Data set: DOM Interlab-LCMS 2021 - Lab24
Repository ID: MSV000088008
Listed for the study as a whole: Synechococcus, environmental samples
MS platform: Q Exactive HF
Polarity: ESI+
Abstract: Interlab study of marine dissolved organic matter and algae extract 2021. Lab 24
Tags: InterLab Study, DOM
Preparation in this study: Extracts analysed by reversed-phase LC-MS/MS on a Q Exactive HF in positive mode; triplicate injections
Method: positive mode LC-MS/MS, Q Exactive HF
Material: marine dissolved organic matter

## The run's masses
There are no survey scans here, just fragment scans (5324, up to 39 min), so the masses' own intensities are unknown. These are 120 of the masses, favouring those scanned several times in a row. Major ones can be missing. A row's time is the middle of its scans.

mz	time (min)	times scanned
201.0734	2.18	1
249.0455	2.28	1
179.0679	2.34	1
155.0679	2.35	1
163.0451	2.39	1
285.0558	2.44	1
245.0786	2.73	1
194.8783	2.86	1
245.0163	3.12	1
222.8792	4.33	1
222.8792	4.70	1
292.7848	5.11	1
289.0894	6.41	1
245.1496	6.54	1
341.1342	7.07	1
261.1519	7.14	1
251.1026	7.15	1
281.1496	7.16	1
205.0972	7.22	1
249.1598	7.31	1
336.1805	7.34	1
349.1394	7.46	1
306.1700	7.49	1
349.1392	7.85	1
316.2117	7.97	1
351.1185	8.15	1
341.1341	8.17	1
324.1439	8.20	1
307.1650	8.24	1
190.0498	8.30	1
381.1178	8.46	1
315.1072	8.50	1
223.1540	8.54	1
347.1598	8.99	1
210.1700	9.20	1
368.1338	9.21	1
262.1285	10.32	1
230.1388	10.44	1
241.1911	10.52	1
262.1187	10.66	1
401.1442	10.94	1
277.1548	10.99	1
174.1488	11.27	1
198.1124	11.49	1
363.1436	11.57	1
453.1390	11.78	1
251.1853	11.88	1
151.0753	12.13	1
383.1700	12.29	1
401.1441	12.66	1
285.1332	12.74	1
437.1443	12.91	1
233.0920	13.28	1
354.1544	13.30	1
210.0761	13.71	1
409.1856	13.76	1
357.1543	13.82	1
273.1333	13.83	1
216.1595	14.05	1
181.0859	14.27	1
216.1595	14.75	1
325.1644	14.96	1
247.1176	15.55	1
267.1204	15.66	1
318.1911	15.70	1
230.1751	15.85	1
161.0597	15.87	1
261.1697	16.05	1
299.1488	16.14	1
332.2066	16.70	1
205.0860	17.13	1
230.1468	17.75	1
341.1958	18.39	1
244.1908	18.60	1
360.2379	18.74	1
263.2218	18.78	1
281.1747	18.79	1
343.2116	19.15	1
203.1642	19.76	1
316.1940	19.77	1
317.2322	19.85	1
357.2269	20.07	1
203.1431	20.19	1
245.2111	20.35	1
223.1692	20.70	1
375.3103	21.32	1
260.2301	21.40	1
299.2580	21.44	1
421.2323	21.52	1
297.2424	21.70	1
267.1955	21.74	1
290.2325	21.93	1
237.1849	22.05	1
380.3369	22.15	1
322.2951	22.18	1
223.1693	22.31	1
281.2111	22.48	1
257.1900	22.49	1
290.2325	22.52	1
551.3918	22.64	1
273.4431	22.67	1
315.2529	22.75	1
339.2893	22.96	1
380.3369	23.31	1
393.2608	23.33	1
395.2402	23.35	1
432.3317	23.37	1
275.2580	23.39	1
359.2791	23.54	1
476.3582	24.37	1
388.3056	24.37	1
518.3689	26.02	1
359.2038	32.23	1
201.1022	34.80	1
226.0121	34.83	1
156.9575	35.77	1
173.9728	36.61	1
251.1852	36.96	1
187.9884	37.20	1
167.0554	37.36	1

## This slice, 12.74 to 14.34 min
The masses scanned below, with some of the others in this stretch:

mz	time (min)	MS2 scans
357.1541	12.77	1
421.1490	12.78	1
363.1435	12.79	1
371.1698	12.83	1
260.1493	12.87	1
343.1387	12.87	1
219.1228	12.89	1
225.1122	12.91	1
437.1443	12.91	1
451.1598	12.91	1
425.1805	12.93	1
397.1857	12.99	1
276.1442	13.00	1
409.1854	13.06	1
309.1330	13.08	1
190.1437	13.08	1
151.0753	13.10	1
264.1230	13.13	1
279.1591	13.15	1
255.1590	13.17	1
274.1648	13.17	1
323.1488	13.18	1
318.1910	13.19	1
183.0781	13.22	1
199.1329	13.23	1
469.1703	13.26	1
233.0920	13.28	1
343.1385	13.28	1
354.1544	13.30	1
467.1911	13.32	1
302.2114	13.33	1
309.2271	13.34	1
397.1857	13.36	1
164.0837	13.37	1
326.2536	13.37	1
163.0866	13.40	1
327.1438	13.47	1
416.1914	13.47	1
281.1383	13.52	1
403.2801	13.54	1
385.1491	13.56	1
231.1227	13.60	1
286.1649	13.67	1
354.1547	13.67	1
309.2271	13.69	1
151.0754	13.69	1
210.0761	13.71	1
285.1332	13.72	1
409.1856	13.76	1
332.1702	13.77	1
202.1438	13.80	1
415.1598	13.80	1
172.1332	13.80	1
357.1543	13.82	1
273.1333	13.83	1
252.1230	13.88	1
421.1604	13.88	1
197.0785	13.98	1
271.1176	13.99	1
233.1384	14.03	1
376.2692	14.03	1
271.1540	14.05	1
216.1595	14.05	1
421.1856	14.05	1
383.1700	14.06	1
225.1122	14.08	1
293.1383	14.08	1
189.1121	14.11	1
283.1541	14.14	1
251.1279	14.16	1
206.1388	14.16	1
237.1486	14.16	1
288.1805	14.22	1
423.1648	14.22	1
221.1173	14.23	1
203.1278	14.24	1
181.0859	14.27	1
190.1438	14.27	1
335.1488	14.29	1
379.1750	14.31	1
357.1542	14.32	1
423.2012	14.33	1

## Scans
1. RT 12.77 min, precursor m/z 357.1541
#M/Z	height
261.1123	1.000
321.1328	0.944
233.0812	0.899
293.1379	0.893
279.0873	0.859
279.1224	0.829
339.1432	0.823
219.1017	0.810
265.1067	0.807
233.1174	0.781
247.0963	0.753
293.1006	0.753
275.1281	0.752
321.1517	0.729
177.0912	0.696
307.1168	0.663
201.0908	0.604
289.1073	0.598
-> Likely formula C17H24O8 ([M+H]+, ion C17H25O8+). Confidence 0.86.

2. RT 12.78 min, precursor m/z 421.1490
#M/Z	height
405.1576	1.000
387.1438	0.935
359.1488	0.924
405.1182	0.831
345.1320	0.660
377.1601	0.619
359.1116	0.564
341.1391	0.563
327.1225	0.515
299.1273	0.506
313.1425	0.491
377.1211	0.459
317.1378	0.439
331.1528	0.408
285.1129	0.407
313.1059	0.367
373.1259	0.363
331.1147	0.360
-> Ion formula probably C21H25O9+. Confidence 0.72.

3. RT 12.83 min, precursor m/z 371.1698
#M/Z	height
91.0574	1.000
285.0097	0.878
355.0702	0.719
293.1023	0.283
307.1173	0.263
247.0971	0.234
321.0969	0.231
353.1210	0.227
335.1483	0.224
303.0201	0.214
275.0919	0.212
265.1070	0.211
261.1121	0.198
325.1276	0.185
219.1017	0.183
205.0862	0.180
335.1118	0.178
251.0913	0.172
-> Ion formula C18H27O8+; adduct and structure open. This ion alone may not settle the call.

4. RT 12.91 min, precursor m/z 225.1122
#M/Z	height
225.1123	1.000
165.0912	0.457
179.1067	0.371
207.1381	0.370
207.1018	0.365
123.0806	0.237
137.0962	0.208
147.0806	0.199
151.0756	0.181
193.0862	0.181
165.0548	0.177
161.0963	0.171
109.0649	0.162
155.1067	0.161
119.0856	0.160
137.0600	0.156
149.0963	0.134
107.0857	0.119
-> Likely formula C12H16O4 ([M+H]+, ion C12H17O4+). Confidence 0.85.

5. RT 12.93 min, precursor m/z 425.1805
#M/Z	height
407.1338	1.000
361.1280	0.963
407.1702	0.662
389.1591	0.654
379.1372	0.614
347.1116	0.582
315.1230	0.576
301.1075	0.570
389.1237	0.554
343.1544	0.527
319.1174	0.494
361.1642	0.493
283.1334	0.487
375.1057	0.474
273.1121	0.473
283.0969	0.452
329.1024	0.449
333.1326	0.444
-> Ion formula probably C21H29O9+. Confidence 0.87.

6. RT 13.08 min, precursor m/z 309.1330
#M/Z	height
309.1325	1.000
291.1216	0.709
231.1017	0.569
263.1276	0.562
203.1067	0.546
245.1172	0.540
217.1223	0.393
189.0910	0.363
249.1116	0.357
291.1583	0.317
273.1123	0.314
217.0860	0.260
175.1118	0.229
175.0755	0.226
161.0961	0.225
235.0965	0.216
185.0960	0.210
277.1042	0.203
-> Likely formula C16H20O6 ([M+H]+, ion C16H21O6+). Confidence 0.80.

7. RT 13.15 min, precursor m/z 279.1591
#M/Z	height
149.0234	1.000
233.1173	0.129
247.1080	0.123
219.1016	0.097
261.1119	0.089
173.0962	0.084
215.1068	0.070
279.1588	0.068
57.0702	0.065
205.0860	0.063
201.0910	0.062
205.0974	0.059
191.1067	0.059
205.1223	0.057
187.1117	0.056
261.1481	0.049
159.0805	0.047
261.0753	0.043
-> Likely formula C16H22O4 ([M+H]+, ion C16H23O4+). Confidence 1.00. Class: Benzene and substituted derivatives.

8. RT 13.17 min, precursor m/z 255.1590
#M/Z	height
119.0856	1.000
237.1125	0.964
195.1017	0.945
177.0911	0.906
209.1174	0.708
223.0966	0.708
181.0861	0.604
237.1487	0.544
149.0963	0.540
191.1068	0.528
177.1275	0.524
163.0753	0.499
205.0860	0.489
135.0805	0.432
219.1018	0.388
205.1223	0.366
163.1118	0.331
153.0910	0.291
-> Likely formula C14H22O4 ([M+H]+, ion C14H23O4+). Confidence 0.96.

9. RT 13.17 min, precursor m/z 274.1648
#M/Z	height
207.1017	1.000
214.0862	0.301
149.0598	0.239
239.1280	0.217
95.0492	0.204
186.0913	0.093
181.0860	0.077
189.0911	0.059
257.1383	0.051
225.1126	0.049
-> Likely formula C13H20O5 ([M+NH4]+, ion C13H24NO5+). Confidence 0.99.

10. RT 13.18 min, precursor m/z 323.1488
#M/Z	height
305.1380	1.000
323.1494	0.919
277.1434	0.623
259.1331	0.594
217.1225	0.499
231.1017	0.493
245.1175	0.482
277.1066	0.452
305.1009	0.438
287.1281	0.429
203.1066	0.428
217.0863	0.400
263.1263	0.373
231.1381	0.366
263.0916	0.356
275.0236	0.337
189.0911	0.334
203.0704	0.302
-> Ion formula C17H23O6+; adduct and structure open. Confidence 0.99.

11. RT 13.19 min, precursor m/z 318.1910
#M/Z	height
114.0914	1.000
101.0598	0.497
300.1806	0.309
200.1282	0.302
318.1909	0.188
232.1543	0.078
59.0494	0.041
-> Likely formula C15H27NO6 ([M+H]+, ion C15H28NO6+). Confidence 0.99. Class: Fatty Acyls.

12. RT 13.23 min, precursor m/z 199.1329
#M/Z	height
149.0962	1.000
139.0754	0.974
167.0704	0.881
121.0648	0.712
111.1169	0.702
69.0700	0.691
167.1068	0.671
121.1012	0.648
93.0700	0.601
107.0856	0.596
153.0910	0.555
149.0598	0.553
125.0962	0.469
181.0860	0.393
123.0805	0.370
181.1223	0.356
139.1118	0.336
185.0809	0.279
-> Ion formula C11H19O3+; adduct and structure open. Confidence 1.00.

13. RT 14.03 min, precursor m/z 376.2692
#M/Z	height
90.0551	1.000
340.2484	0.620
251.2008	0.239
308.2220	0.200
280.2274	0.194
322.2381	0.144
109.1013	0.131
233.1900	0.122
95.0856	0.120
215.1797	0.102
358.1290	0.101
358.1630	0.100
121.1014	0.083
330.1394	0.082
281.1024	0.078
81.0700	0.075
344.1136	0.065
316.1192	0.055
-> Likely formula C19H37NO6 ([M+H]+, ion C19H38NO6+). Confidence 0.96.

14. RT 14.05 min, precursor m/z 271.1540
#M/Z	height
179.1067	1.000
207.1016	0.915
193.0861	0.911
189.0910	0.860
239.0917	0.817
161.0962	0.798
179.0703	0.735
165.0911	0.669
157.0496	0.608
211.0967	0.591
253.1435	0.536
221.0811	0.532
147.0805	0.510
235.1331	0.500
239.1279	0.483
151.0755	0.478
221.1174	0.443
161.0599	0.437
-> Likely formula C14H22O5 ([M+H]+, ion C14H23O5+). Confidence 0.91.

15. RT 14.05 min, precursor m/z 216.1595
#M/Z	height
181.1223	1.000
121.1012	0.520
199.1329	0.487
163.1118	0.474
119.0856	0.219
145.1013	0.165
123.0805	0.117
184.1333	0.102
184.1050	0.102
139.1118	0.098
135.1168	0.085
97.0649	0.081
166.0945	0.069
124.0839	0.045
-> Likely formula C11H18O3 ([M+NH4]+, ion C11H22NO3+). Confidence 0.98.
Chance of each structure for C11H18O3 [M+NH4]+: 5-(6-oxoheptyl)oxolan-2-one, CC(=O)CCCCCC1CCC(=O)O1 0.30; undecane-2,5,10-trione, CC(=O)CCCCC(=O)CCC(C)=O 0.12; CC(=O)CCCCC1OC(=O)CC1C (in silico) 0.04; none of these 0.54

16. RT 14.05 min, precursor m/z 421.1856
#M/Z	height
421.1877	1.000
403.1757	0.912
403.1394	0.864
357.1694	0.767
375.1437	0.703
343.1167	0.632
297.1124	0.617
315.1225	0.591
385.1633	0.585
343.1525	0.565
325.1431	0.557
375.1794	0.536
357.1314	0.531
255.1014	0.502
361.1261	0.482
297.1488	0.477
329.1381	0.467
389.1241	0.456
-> Likely formula C22H28O8 ([M+H]+, ion C22H29O8+). Confidence 0.90.

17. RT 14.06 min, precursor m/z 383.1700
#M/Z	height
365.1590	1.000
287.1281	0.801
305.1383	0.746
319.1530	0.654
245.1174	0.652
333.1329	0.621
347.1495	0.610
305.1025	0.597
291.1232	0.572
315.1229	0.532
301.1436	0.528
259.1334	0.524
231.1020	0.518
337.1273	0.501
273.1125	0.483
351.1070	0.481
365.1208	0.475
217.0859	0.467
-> Likely formula C19H26O8 ([M+H]+, ion C19H27O8+). Confidence 0.94.

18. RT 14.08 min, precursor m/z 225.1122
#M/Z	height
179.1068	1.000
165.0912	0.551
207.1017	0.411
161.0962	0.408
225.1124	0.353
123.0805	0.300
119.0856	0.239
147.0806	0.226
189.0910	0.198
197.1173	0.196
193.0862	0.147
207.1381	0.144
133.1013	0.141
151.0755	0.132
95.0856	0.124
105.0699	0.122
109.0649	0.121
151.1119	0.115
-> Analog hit: Hydroxyphenyllactic acid | O=C(O)C(O)Cc1ccc(O)cc1 | [M+H]+ | delta +42.0470 | +C3H6. 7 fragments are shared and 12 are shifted. Ion C12H17O4+, neutral C12H16O4. The formula is firmer than the structure.

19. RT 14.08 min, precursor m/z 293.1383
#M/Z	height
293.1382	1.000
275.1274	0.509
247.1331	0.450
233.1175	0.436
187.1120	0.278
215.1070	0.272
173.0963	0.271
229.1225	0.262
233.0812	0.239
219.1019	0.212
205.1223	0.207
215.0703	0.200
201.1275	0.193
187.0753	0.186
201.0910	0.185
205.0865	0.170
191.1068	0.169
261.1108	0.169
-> Ion formula C16H21O5+; adduct and structure open. Confidence 1.00.

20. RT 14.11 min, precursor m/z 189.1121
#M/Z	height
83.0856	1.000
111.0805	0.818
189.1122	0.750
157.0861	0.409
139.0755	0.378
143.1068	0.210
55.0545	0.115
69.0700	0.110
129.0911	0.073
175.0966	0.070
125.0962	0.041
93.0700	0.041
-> Ion formula C9H17O4+; adduct and structure open. Confidence 1.00.

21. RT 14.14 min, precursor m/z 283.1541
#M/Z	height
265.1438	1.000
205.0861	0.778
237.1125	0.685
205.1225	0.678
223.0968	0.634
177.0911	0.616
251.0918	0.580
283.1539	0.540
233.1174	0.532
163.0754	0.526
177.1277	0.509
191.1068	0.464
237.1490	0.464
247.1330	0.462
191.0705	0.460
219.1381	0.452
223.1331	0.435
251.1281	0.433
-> Ion formula C15H23O5+; adduct and structure open. Confidence 1.00.

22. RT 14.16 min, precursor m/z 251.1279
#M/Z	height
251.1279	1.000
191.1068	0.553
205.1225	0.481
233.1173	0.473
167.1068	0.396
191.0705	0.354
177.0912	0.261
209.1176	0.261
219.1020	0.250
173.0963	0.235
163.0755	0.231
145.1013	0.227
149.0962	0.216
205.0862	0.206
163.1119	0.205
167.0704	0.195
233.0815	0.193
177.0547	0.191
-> Ion formula C14H19O4+; adduct and structure open. Confidence 0.99.

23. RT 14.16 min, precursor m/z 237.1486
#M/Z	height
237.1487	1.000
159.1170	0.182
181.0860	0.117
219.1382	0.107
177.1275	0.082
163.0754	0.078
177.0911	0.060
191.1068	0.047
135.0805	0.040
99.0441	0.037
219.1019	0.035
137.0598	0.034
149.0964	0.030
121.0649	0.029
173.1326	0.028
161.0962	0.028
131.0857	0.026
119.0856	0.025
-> Ion formula C14H21O3+; adduct and structure open. Confidence 1.00.

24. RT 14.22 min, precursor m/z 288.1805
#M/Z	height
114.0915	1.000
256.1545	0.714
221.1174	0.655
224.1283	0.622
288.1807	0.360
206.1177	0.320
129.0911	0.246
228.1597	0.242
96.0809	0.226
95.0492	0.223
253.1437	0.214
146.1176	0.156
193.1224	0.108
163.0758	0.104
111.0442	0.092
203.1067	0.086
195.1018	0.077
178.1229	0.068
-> Ion formula C14H26NO5+; adduct and structure open. Confidence 0.99.

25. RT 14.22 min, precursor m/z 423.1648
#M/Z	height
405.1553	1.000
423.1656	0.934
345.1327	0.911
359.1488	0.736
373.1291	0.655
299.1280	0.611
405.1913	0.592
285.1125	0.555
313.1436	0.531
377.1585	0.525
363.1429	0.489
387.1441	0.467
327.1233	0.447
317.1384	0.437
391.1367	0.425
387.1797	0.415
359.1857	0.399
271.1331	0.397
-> Likely formula C21H26O9 ([M+H]+, ion C21H27O9+). Confidence 0.84.

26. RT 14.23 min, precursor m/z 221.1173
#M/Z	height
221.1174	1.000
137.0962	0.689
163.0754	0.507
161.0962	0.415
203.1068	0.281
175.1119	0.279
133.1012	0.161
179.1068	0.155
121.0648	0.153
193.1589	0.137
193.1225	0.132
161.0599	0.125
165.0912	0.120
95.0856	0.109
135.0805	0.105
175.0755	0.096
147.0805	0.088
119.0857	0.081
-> Ion formula C13H17O3+; adduct and structure open. Confidence 1.00.

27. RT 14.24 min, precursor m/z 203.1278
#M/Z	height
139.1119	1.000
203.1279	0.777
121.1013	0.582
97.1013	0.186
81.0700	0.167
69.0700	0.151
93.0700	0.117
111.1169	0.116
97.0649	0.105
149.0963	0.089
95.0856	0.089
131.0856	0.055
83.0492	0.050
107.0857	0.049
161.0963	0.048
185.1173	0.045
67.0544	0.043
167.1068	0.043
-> [M+H]+, C10H18O4, O=C(O)CCCCCCCCC(=O)O, Sebacic acid [level 2]. Class: Fatty Acyls.

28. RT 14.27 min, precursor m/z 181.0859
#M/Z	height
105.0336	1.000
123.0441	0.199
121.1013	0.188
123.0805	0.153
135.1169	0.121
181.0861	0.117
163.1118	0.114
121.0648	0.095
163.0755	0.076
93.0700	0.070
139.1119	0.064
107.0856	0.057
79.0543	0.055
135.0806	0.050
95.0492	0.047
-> Ion formula C10H13O3+; adduct and structure open. Confidence 1.00.

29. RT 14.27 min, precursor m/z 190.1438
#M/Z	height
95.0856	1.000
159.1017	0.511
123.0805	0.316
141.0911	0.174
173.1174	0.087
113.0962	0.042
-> Ion formula C9H20NO3+; adduct and structure open. Confidence 1.00.

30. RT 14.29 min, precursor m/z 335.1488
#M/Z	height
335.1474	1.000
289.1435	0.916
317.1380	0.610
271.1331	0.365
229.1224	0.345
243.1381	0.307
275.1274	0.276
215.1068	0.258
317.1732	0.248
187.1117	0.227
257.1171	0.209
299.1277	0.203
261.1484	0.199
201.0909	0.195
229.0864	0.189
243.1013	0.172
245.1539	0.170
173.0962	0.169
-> Ion formula C18H23O6+; adduct and structure open. Confidence 1.00.

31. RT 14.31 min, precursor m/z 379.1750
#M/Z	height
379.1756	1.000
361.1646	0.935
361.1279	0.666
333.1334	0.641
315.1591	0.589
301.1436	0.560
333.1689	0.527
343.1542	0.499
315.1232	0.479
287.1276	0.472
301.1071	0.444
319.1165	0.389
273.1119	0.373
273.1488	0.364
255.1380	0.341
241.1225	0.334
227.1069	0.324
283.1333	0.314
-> Likely formula C20H26O7 ([M+H]+, ion C20H27O7+). Confidence 0.94.

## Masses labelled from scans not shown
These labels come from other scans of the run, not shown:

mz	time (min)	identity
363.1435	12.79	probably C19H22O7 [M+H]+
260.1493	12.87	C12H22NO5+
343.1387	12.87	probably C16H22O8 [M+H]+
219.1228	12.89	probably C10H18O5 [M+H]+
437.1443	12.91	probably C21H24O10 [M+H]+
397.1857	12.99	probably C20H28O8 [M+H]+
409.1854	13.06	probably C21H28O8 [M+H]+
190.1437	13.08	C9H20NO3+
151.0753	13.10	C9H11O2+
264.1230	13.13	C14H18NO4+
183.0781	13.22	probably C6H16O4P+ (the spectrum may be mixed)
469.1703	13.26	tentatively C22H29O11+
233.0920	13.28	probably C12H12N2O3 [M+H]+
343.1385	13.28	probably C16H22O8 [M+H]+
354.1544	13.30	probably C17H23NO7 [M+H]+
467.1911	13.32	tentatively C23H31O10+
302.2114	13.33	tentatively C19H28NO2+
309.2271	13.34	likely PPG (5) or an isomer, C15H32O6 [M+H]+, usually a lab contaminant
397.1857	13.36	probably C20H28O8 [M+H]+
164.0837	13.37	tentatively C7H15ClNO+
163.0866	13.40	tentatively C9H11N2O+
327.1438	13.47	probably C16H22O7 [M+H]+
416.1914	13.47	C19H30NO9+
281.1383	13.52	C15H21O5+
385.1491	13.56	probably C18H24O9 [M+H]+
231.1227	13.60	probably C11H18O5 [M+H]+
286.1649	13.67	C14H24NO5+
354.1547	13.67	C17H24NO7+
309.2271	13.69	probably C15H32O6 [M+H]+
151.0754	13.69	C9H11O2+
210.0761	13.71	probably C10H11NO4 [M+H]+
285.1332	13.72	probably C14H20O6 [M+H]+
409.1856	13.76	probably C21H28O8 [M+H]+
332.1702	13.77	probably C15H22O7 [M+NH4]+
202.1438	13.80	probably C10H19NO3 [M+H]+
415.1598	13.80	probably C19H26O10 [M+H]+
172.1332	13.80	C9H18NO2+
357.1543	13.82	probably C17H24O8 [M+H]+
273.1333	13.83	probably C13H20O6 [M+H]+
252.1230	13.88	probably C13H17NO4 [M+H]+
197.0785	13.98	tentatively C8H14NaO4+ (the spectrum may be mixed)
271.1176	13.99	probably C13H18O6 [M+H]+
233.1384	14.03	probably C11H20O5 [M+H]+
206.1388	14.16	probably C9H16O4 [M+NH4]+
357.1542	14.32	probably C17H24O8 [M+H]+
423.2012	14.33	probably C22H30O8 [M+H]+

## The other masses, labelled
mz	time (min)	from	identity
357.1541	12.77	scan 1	probably C17H24O8 [M+H]+
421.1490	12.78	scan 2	tentatively C21H25O9+
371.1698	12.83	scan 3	probably C18H27O8+
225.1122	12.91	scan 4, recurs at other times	probably C12H16O4 [M+H]+ (perhaps background, or a peak's tail)
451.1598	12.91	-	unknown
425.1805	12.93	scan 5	tentatively C21H29O9+
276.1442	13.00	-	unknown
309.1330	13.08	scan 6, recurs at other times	probably C16H20O6 [M+H]+ (perhaps background, or a peak's tail)
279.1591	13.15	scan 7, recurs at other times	probably C16H22O4 [M+H]+ (perhaps background, or a peak's tail)
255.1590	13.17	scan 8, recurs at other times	probably C14H22O4 [M+H]+ (perhaps background, or a peak's tail)
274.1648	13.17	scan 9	probably C13H20O5 [M+NH4]+
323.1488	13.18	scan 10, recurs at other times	C17H23O6+ (perhaps background, or a peak's tail)
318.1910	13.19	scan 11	probably C15H27NO6 [M+H]+
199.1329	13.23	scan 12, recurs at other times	C11H19O3+ (perhaps background, or a peak's tail)
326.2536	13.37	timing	probably [M+NH4]+ of the molecule that gives 309.2271 (likely PPG (5) or an isomer), usually a lab contaminant
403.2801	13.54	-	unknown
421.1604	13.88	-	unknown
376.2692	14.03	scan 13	probably C19H37NO6 [M+H]+
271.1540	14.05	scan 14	probably C14H22O5 [M+H]+
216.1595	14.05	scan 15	probably C11H18O3 [M+NH4]+
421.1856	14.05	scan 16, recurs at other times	probably C22H28O8 [M+H]+ (perhaps background, or a peak's tail)
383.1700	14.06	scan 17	probably C19H26O8 [M+H]+
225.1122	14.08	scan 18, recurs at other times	probably C12H16O4 [M+H]+ (perhaps background, or a peak's tail)
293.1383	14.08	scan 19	C16H21O5+
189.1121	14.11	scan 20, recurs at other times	C9H17O4+ (perhaps background, or a peak's tail)
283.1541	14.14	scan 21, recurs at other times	C15H23O5+ (perhaps background, or a peak's tail)
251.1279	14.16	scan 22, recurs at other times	C14H19O4+ (perhaps background, or a peak's tail)
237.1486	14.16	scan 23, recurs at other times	C14H21O3+ (perhaps background, or a peak's tail)
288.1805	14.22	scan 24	C14H26NO5+
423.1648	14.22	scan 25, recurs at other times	probably C21H26O9 [M+H]+ (perhaps background, or a peak's tail)
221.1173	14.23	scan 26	C13H17O3+
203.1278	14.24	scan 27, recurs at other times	putatively Sebacic acid, C10H18O4 [M+H]+ (perhaps background, or a peak's tail)
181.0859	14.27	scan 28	C10H13O3+
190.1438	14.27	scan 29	C9H20NO3+
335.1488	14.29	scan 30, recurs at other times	C18H23O6+ (perhaps background, or a peak's tail)
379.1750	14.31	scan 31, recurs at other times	probably C20H26O7 [M+H]+ (perhaps background, or a peak's tail)

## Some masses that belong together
- At 13.34 min, 2 masses probably come from one molecule, likely PPG (5) or an isomer (C15H32O6), usually a lab contaminant: 309.2271 [M+H]+ and 326.2536 [M+NH4]+.